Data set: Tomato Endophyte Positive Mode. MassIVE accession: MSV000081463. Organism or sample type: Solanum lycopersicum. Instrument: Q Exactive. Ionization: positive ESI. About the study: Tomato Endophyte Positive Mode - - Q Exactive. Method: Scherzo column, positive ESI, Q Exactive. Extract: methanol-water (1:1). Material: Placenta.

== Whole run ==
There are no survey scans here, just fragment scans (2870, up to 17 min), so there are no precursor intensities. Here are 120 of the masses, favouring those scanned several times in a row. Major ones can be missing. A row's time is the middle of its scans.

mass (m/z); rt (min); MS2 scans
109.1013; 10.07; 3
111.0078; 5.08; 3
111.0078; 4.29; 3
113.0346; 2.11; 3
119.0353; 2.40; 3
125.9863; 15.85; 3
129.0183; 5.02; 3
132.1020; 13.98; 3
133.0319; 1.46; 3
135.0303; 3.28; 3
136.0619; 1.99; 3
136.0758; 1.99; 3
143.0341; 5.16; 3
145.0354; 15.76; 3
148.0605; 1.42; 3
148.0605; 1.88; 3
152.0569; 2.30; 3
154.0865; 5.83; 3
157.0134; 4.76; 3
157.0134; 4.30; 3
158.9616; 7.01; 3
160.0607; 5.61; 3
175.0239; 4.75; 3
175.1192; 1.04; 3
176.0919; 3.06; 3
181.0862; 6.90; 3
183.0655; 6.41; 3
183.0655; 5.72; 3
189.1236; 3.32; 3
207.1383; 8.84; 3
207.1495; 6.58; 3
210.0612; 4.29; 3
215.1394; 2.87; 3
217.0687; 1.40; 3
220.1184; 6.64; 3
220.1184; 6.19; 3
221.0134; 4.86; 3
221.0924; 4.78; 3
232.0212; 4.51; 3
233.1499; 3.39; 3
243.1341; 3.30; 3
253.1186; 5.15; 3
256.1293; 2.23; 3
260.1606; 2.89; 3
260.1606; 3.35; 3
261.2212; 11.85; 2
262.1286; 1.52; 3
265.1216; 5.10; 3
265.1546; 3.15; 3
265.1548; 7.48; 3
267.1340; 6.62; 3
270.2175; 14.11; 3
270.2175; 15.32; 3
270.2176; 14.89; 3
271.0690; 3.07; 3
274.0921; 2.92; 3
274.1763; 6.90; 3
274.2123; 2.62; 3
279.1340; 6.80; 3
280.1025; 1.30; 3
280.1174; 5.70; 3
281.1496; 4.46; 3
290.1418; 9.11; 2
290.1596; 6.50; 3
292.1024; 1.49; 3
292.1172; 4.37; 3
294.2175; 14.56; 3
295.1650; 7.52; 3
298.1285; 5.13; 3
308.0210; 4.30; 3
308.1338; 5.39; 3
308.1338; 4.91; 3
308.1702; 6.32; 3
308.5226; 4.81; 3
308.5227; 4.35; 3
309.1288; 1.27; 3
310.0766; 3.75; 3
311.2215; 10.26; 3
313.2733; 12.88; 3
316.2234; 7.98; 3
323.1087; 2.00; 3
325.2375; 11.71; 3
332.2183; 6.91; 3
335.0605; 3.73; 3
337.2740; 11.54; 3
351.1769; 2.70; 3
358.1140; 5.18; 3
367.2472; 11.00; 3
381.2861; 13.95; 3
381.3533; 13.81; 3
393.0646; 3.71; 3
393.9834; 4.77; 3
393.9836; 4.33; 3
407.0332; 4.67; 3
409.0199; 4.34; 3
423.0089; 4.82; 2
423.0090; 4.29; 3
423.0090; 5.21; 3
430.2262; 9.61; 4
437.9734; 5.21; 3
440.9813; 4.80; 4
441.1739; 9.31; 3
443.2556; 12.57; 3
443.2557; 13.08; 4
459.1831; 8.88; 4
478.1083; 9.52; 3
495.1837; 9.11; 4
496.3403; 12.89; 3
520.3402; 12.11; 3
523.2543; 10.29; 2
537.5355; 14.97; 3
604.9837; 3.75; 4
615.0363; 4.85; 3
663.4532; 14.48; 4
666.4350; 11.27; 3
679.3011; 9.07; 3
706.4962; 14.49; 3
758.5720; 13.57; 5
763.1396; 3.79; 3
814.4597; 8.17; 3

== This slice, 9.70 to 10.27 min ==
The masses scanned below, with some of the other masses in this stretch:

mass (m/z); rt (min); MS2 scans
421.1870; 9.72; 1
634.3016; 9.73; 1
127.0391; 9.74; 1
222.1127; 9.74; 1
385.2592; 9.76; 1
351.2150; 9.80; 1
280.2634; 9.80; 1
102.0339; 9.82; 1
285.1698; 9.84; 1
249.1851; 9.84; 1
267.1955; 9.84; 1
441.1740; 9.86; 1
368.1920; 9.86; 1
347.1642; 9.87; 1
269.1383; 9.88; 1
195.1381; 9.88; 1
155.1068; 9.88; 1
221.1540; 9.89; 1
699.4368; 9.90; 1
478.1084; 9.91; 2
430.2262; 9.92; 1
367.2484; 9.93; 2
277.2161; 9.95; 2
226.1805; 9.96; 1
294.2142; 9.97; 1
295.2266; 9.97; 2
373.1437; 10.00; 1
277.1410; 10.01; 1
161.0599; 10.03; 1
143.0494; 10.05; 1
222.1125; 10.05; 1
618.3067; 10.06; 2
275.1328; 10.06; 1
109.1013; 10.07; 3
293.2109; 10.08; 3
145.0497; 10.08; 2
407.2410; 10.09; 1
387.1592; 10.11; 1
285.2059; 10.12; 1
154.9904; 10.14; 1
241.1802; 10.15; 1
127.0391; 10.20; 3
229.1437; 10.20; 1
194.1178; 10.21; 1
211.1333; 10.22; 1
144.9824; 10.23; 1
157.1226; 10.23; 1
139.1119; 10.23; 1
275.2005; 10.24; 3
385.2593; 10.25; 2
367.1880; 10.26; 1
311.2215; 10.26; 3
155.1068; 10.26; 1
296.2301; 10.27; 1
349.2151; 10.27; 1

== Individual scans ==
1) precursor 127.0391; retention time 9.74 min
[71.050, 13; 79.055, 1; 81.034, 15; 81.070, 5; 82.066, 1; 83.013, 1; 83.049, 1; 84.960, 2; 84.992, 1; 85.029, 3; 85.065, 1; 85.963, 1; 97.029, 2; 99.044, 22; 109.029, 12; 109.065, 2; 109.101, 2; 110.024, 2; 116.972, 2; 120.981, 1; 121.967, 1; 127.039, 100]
The ion is C6H7O3+. (p = 1.00).
Peak assignments:
m/z 71.050 C4H7O+ (loss of C2O2)
m/z 81.034 C5H5O+ (loss of CH2O2)
m/z 83.013 C4H3O2+ (loss of C2H4O)
m/z 83.049 C5H7O+ (loss of CO2)
m/z 84.992 C3HO3+ (loss of C3H6)
m/z 85.029 C4H5O2+ (loss of C2H2O)
m/z 97.029 C5H5O2+ (loss of CH2O)
m/z 99.044 C5H7O2+ (loss of CO)
m/z 109.029 C6H5O2+ (loss of H2O)
m/z 127.039 C6H7O3+ precursor

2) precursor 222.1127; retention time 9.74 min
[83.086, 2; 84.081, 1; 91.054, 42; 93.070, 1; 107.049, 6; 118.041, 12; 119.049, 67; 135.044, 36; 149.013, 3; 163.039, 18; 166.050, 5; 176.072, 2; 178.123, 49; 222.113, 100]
The ion is C12H16NO3+. (p = 1.00).
Peak assignments:
m/z 91.054 C7H7+
m/z 107.049 C7H7O+
m/z 118.041 C8H6O+•
m/z 119.049 C8H7O+
m/z 135.044 C8H7O2+ (loss of C4H9NO)
m/z 163.039 C9H7O3+ (loss of C3H9N)
m/z 166.050 C8H8NO3+ (loss of C4H8)
m/z 178.123 C11H16NO+ (loss of CO2)
m/z 222.113 C12H16NO3+ precursor

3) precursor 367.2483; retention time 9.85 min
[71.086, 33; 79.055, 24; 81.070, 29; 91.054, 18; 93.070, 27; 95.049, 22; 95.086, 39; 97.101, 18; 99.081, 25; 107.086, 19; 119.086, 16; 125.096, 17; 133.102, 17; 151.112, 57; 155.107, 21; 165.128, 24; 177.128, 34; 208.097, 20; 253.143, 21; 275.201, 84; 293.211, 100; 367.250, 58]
Best ion formula, uncertain: C21H35O5+. (p = 0.85).
Peak assignments:
m/z 71.086 C5H11+
m/z 79.055 C6H7+
m/z 81.070 C6H9+
m/z 91.054 C7H7+
m/z 93.070 C7H9+
m/z 95.049 C6H7O+
m/z 95.086 C7H11+
m/z 97.101 C7H13+
m/z 99.081 C6H11O+
m/z 107.086 C8H11+
m/z 119.086 C9H11+
m/z 125.096 C8H13O+
m/z 133.102 C10H13+
m/z 151.112 C10H15O+
m/z 155.107 C9H15O2+
m/z 165.128 C11H17O+
m/z 177.128 C12H17O+
m/z 253.143 C14H21O4+
m/z 275.201 C18H27O2+ (loss of C3H8O3)
m/z 293.211 C18H29O3+ (loss of C3H6O2)
m/z 367.250 C21H35O5+ precursor

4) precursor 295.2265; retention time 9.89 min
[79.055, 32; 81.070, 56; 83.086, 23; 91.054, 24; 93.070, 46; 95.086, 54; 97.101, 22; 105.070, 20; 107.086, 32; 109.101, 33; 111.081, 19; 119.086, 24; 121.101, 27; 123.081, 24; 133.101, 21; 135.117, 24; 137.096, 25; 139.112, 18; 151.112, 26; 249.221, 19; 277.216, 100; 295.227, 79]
The ion is C18H31O3+. (p = 1.00).
Peak assignments:
m/z 79.055 C6H7+
m/z 81.070 C6H9+
m/z 83.086 C6H11+
m/z 91.054 C7H7+
m/z 93.070 C7H9+
m/z 95.086 C7H11+
m/z 97.101 C7H13+
m/z 105.070 C8H9+
m/z 107.086 C8H11+
m/z 109.101 C8H13+
m/z 111.081 C7H11O+
m/z 119.086 C9H11+
m/z 121.101 C9H13+
m/z 123.081 C8H11O+
m/z 133.101 C10H13+
m/z 135.117 C10H15+
m/z 137.096 C9H13O+
m/z 139.112 C9H15O+
m/z 151.112 C10H15O+
m/z 249.221 C17H29O+ (loss of CH2O2)
m/z 277.216 C18H29O2+ (loss of H2O)
m/z 295.227 C18H31O3+ precursor

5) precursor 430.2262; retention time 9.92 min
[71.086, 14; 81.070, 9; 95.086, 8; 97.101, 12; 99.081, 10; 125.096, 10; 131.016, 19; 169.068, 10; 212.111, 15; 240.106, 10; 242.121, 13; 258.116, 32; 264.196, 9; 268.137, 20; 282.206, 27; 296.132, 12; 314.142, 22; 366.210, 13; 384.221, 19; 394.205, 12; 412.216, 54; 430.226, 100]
Likely formula C21H35NO6S ([M+H]+, ion C21H36NO6S+). (p = 0.83).
Peak assignments:
m/z 71.086 C5H11+
m/z 81.070 C6H9+
m/z 95.086 C7H11+
m/z 97.101 C7H13+
m/z 99.081 C6H11O+
m/z 125.096 C8H13O+
m/z 131.016 C5H7O2S+
m/z 169.068 C9H13OS+
m/z 212.111 C11H18NOS+
m/z 240.106 C12H18NO2S+
m/z 242.121 C12H20NO2S+
m/z 258.116 C12H20NO3S+
m/z 264.196 C16H26NO2+
m/z 268.137 C14H22NO2S+
m/z 282.206 C16H28NO3+
m/z 296.132 C15H22NO3S+
m/z 314.142 C15H24NO4S+
m/z 366.210 C20H32NO3S+ (loss of CH2O2 + H2O)
m/z 384.221 C20H34NO4S+ (loss of CH2O2)
m/z 394.205 C21H32NO4S+ (loss of 2 H2O)
m/z 412.216 C21H34NO5S+ (loss of H2O)
m/z 430.226 C21H36NO6S+ precursor

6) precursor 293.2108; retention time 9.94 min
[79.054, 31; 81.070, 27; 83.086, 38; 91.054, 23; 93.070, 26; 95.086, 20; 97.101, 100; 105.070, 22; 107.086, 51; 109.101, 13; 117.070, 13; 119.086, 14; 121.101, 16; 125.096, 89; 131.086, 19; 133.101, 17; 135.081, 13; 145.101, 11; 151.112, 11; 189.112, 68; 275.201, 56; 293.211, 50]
The ion is C18H29O3+. (p = 1.00). Class: Fatty Acyls.
Peak assignments:
m/z 79.054 C6H7+
m/z 81.070 C6H9+
m/z 83.086 C6H11+
m/z 91.054 C7H7+
m/z 93.070 C7H9+
m/z 95.086 C7H11+
m/z 97.101 C7H13+
m/z 105.070 C8H9+
m/z 107.086 C8H11+
m/z 109.101 C8H13+
m/z 117.070 C9H9+
m/z 119.086 C9H11+
m/z 121.101 C9H13+
m/z 125.096 C8H13O+
m/z 131.086 C10H11+
m/z 133.101 C10H13+
m/z 135.081 C9H11O+
m/z 145.101 C11H13+
m/z 151.112 C10H15O+
m/z 275.201 C18H27O2+ (loss of H2O)
m/z 293.211 C18H29O3+ precursor

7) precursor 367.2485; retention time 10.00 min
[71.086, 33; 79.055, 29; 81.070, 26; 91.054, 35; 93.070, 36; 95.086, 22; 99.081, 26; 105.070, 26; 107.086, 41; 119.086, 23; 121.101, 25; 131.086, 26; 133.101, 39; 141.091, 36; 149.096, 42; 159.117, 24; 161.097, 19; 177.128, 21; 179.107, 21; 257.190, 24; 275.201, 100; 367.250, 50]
A weak lead: MG 18:4;O, C21H34O5, [M+H]+. (p = 0.68).
Peak assignments:
m/z 71.086 C5H11+
m/z 79.055 C6H7+
m/z 81.070 C6H9+
m/z 91.054 C7H7+
m/z 93.070 C7H9+
m/z 95.086 C7H11+
m/z 99.081 C6H11O+
m/z 105.070 C8H9+
m/z 107.086 C8H11+
m/z 119.086 C9H11+
m/z 121.101 C9H13+
m/z 131.086 C10H11+
m/z 133.101 C10H13+
m/z 141.091 C8H13O2+
m/z 149.096 C10H13O+
m/z 159.117 C12H15+
m/z 161.097 C11H13O+
m/z 177.128 C12H17O+
m/z 179.107 C11H15O2+
m/z 257.190 C18H25O+
m/z 275.201 C18H27O2+ (loss of C3H8O3)
m/z 367.250 C21H35O5+ precursor

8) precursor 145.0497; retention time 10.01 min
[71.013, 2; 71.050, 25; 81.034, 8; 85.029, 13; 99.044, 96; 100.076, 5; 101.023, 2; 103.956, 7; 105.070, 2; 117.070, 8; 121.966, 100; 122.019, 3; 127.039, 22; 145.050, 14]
The ion is C6H9O4+. (p = 1.00).
Peak assignments:
m/z 71.050 C4H7O+ (loss of C2H2O3)
m/z 81.034 C5H5O+ (loss of CH2O2 + H2O)
m/z 85.029 C4H5O2+ (loss of C2H4O2)
m/z 99.044 C5H7O2+ (loss of CH2O2)
m/z 127.039 C6H7O3+ (loss of H2O)
m/z 145.050 C6H9O4+ precursor

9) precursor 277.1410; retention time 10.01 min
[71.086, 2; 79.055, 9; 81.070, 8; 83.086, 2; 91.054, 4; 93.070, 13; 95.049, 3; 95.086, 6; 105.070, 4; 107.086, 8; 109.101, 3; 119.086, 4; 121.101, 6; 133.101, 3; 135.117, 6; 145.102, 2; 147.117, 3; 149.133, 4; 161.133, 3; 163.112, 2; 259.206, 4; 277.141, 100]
Likely formula C14H22O4 ([M+Na]+, ion C14H22NaO4+). (p = 0.87).
Peak assignments:
m/z 71.086 C5H11+
m/z 79.055 C6H7+
m/z 81.070 C6H9+
m/z 83.086 C6H11+
m/z 91.054 C7H7+
m/z 93.070 C7H9+
m/z 95.049 C6H7O+
m/z 95.086 C7H11+
m/z 105.070 C8H9+
m/z 107.086 C8H11+
m/z 109.101 C8H13+
m/z 119.086 C9H11+
m/z 121.101 C9H13+
m/z 133.101 C10H13+
m/z 135.117 C10H15+
m/z 145.102 C11H13+
m/z 147.117 C11H15+
m/z 149.133 C11H17+
m/z 161.133 C12H17+
m/z 163.112 C11H15O+
m/z 277.141 C14H22NaO4+ precursor

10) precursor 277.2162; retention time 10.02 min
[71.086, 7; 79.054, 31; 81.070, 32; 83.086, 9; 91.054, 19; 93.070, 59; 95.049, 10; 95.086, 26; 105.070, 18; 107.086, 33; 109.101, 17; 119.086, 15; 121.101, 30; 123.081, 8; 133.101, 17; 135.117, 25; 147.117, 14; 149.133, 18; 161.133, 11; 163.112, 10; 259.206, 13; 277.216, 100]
The ion is C18H29O2+. (p = 1.00).
Peak assignments:
m/z 71.086 C5H11+
m/z 79.054 C6H7+
m/z 81.070 C6H9+
m/z 83.086 C6H11+
m/z 91.054 C7H7+
m/z 93.070 C7H9+
m/z 95.049 C6H7O+
m/z 95.086 C7H11+
m/z 105.070 C8H9+
m/z 107.086 C8H11+
m/z 109.101 C8H13+
m/z 119.086 C9H11+
m/z 121.101 C9H13+
m/z 123.081 C8H11O+
m/z 133.101 C10H13+
m/z 135.117 C10H15+
m/z 147.117 C11H15+
m/z 149.133 C11H17+
m/z 161.133 C12H17+
m/z 163.112 C11H15O+
m/z 259.206 C18H27O+ (loss of H2O)
m/z 277.216 C18H29O2+ precursor

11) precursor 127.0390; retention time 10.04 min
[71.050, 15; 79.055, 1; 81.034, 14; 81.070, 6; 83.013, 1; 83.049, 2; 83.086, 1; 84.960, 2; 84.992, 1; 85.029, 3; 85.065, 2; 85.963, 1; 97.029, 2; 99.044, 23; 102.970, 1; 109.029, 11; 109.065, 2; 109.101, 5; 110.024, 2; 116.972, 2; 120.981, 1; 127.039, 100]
The ion is C6H7O3+. (p = 1.00).
Peak assignments:
m/z 71.050 C4H7O+ (loss of C2O2)
m/z 81.034 C5H5O+ (loss of CH2O2)
m/z 83.013 C4H3O2+ (loss of C2H4O)
m/z 83.049 C5H7O+ (loss of CO2)
m/z 84.992 C3HO3+ (loss of C3H6)
m/z 85.029 C4H5O2+ (loss of C2H2O)
m/z 97.029 C5H5O2+ (loss of CH2O)
m/z 99.044 C5H7O2+ (loss of CO)
m/z 109.029 C6H5O2+ (loss of H2O)
m/z 127.039 C6H7O3+ precursor

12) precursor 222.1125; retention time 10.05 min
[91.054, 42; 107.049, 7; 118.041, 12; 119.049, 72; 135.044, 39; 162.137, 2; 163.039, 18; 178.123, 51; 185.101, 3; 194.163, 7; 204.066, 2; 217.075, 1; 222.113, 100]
The ion is C12H16NO3+. (p = 1.00).
Peak assignments:
m/z 91.054 C7H7+
m/z 107.049 C7H7O+
m/z 118.041 C8H6O+•
m/z 119.049 C8H7O+
m/z 135.044 C8H7O2+ (loss of C4H9NO)
m/z 163.039 C9H7O3+ (loss of C3H9N)
m/z 178.123 C11H16NO+ (loss of CO2)
m/z 222.113 C12H16NO3+ precursor

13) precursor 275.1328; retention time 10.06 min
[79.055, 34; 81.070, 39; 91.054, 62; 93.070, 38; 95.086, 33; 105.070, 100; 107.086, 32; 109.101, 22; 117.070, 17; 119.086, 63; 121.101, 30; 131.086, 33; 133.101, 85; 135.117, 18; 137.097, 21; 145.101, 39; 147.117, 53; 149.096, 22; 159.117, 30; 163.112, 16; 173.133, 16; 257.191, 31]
Fragments with one fitting formula: 173.133 C13H17+, 159.117 C12H15+, 147.117 C11H15+, 145.101 C11H13+, 137.097 C9H13O+, 135.117 C10H15+, 133.101 C10H13+, 131.086 C10H11+, 121.101 C9H13+, 119.086 C9H11+, 117.070 C9H9+, 109.101 C8H13+, 107.086 C8H11+, 105.070 C8H9+, 95.086 C7H11+, 93.070 C7H9+, 91.054 C7H7+, 81.070 C6H9+, 79.055 C6H7+. Possible markers: 91.054 (benzyl or tropylium). Formula candidates: C14H19N4S+ 0.30.

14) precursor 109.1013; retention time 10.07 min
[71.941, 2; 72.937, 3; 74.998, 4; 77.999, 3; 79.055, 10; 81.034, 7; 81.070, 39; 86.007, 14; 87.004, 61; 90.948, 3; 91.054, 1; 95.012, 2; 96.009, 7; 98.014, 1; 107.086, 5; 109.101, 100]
The ion is C8H13+.

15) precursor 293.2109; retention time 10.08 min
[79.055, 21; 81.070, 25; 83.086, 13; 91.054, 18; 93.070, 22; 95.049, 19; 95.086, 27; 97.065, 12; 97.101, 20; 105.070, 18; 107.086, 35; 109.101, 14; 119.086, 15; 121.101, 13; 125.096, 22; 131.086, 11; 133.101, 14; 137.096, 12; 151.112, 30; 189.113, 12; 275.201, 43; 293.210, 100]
The ion is C18H29O3+. (p = 1.00). Class: Fatty Acyls.
Peak assignments:
m/z 79.055 C6H7+
m/z 81.070 C6H9+
m/z 83.086 C6H11+
m/z 91.054 C7H7+
m/z 93.070 C7H9+
m/z 95.049 C6H7O+
m/z 95.086 C7H11+
m/z 97.065 C6H9O+
m/z 97.101 C7H13+
m/z 105.070 C8H9+
m/z 107.086 C8H11+
m/z 109.101 C8H13+
m/z 119.086 C9H11+
m/z 121.101 C9H13+
m/z 125.096 C8H13O+
m/z 131.086 C10H11+
m/z 133.101 C10H13+
m/z 137.096 C9H13O+
m/z 151.112 C10H15O+
m/z 275.201 C18H27O2+ (loss of H2O)
m/z 293.210 C18H29O3+ precursor

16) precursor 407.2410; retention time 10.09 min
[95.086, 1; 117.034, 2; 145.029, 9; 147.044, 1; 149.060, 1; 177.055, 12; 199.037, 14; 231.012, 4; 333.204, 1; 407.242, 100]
Best ion formula, uncertain: C21H36NaO6+. Another ion of the same compound would help confirm this. (p = 0.87).
Peak assignments:
m/z 95.086 C7H11+
m/z 117.034 C8H5O+
m/z 145.029 C9H5O2+
m/z 147.044 C9H7O2+
m/z 149.060 C9H9O2+
m/z 177.055 C10H9O3+
m/z 333.204 C18H30NaO4+ (loss of C3H6O2)
m/z 407.242 C21H36NaO6+ precursor

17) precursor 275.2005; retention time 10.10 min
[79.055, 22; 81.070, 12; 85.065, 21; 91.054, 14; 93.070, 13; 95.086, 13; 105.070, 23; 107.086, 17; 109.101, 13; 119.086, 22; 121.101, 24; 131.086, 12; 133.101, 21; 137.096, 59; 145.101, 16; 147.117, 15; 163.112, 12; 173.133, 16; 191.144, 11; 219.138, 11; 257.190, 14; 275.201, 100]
The ion is C18H27O2+. Possibly formed in the source. (p = 1.00).
Peak assignments:
m/z 79.055 C6H7+
m/z 81.070 C6H9+
m/z 85.065 C5H9O+
m/z 91.054 C7H7+
m/z 93.070 C7H9+
m/z 95.086 C7H11+
m/z 105.070 C8H9+
m/z 107.086 C8H11+
m/z 109.101 C8H13+
m/z 119.086 C9H11+
m/z 121.101 C9H13+
m/z 131.086 C10H11+
m/z 133.101 C10H13+
m/z 137.096 C9H13O+
m/z 145.101 C11H13+
m/z 147.117 C11H15+
m/z 163.112 C11H15O+
m/z 173.133 C13H17+
m/z 191.144 C13H19O+ (loss of C5H8O)
m/z 219.138 C14H19O2+ (loss of C4H8)
m/z 257.190 C18H25O+ (loss of H2O)
m/z 275.201 C18H27O2+ precursor

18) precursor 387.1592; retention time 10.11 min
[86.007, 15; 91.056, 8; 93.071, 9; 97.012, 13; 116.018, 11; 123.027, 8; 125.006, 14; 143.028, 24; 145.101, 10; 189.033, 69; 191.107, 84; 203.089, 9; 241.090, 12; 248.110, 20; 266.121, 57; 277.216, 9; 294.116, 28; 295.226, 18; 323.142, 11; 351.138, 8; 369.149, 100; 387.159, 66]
Best ion formula, uncertain: C17H27N2O6S+. (p = 0.54).
Peak assignments:
m/z 123.027 C7H7S+
m/z 125.006 C6H5OS+
m/z 143.028 C5H7N2OS+
m/z 145.101 C11H13+
m/z 191.107 C12H15O2+
m/z 203.089 C13H15S+
m/z 241.090 C12H17O3S+
m/z 248.110 C14H18NOS+
m/z 266.121 C14H20NO2S+
m/z 294.116 C15H20NO3S+ (loss of C2H7NO3)
m/z 323.142 C16H23N2O3S+ (loss of CH2O2 + H2O)
m/z 351.138 C17H23N2O4S+ (loss of 2 H2O)
m/z 369.149 C17H25N2O5S+ (loss of H2O)
m/z 387.159 C17H27N2O6S+ precursor

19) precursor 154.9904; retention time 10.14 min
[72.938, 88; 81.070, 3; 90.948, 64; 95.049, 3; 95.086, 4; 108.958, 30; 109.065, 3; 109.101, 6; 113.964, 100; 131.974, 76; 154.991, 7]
Likely inorganic or metal-containing ion. (p = 0.80)

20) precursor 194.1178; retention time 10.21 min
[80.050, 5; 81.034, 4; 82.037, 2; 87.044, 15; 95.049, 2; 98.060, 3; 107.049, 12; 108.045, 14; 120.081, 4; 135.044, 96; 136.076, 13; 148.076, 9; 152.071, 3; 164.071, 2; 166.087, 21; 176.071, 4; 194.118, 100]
Likely formula C11H15NO2 ([M+H]+, ion C11H16NO2+). (p = 0.84).
Peak assignments:
m/z 80.050 C5H6N+
m/z 81.034 C5H5O+
m/z 87.044 C4H7O2+
m/z 107.049 C7H7O+ (loss of C4H9NO)
m/z 108.045 C6H6NO+ (loss of C5H10O)
m/z 135.044 C8H7O2+ (loss of C3H9N)
m/z 136.076 C8H10NO+ (loss of C3H6O)
m/z 148.076 C9H10NO+ (loss of C2H6O)
m/z 166.087 C9H12NO2+ (loss of C2H4)
m/z 194.118 C11H16NO2+ precursor
Structure candidates, most likely first:
isoproterenol, CC(C)NCC(O)c1ccc(O)c(O)c1 as [M+H-H2O]+ (0.05)
2-phenyl-2-(propylamino)acetic acid, CCCNC(C(=O)O)c1ccccc1 as [M+H]+ (0.05)
2-phenyl-2-(propan-2-ylamino)acetic acid, CC(C)NC(C(=O)O)c1ccccc1 as [M+H]+ (0.03)
not listed (0.87)

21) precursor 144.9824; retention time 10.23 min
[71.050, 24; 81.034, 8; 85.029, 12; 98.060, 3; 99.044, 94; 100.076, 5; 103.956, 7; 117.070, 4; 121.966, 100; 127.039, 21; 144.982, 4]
Likely inorganic or metal-containing ion. This scan alone may not settle the call. (p = 0.78)

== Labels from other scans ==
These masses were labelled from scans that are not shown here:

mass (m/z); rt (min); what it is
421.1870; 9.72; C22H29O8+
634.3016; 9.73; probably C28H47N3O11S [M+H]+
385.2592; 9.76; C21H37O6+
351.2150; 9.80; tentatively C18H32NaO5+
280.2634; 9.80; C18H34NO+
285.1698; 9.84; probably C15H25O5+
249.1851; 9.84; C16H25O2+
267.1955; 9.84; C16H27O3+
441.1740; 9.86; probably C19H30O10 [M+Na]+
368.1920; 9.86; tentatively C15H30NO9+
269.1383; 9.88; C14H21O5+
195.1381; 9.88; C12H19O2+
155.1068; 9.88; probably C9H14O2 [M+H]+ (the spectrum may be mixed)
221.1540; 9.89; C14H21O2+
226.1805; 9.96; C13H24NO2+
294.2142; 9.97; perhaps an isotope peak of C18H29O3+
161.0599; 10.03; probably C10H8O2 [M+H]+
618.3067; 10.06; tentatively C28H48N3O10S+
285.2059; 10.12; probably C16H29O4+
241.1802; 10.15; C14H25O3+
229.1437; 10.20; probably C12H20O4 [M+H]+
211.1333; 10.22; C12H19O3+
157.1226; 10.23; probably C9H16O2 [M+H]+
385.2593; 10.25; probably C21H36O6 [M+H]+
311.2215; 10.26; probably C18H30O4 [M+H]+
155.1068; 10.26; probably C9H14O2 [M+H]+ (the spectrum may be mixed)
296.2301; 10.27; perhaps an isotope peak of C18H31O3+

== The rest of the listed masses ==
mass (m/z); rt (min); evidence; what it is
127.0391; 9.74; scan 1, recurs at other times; C6H7O3+ (perhaps background, or a peak's tail)
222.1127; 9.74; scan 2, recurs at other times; C12H16NO3+ (perhaps background, or a peak's tail)
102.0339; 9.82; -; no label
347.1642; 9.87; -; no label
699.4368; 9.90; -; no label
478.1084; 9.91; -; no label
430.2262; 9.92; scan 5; probably C21H35NO6S [M+H]+
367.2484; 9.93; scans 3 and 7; tentatively MG 18:4;O, C21H34O5 [M+H]+
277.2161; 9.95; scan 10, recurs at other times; C18H29O2+ (perhaps background, or a peak's tail)
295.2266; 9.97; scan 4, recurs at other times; C18H31O3+ (perhaps background, or a peak's tail)
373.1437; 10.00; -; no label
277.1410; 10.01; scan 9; probably C14H22O4 [M+Na]+
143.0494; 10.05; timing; probably [M+H-H2O]+ of the molecule that gives 161.0599 (C10H8O2)
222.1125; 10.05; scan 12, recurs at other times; C12H16NO3+ (perhaps background, or a peak's tail)
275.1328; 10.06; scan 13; no label
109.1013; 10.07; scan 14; probably C8H13+
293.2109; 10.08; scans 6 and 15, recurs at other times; C18H29O3+ (perhaps background, or a peak's tail)
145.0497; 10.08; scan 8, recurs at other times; C6H9O4+ (perhaps background, or a peak's tail)
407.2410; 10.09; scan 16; tentatively C21H36NaO6+
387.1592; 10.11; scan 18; tentatively C17H27N2O6S+
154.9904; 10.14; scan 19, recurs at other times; probably an inorganic or metal-containing ion (perhaps background, or a peak's tail)
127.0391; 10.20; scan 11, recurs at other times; C6H7O3+ (perhaps background, or a peak's tail)
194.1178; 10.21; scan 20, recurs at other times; probably C11H15NO2 [M+H]+ (perhaps background, or a peak's tail)
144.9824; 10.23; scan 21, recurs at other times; probably an inorganic or metal-containing ion (perhaps background, or a peak's tail)
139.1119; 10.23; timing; probably [M+H-H2O]+ of the molecule that gives 157.1226 (C9H16O2)
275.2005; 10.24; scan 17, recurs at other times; C18H27O2+ (perhaps background, or a peak's tail)
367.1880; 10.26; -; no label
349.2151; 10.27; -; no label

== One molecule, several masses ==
- At 10.03 min, 2 masses probably come from one molecule, C10H8O2: 161.0599 [M+H]+ and 143.0494 [M+H-H2O]+.
- At 10.23 min, 2 masses probably come from one molecule, C9H16O2: 157.1226 [M+H]+ and 139.1119 [M+H-H2O]+.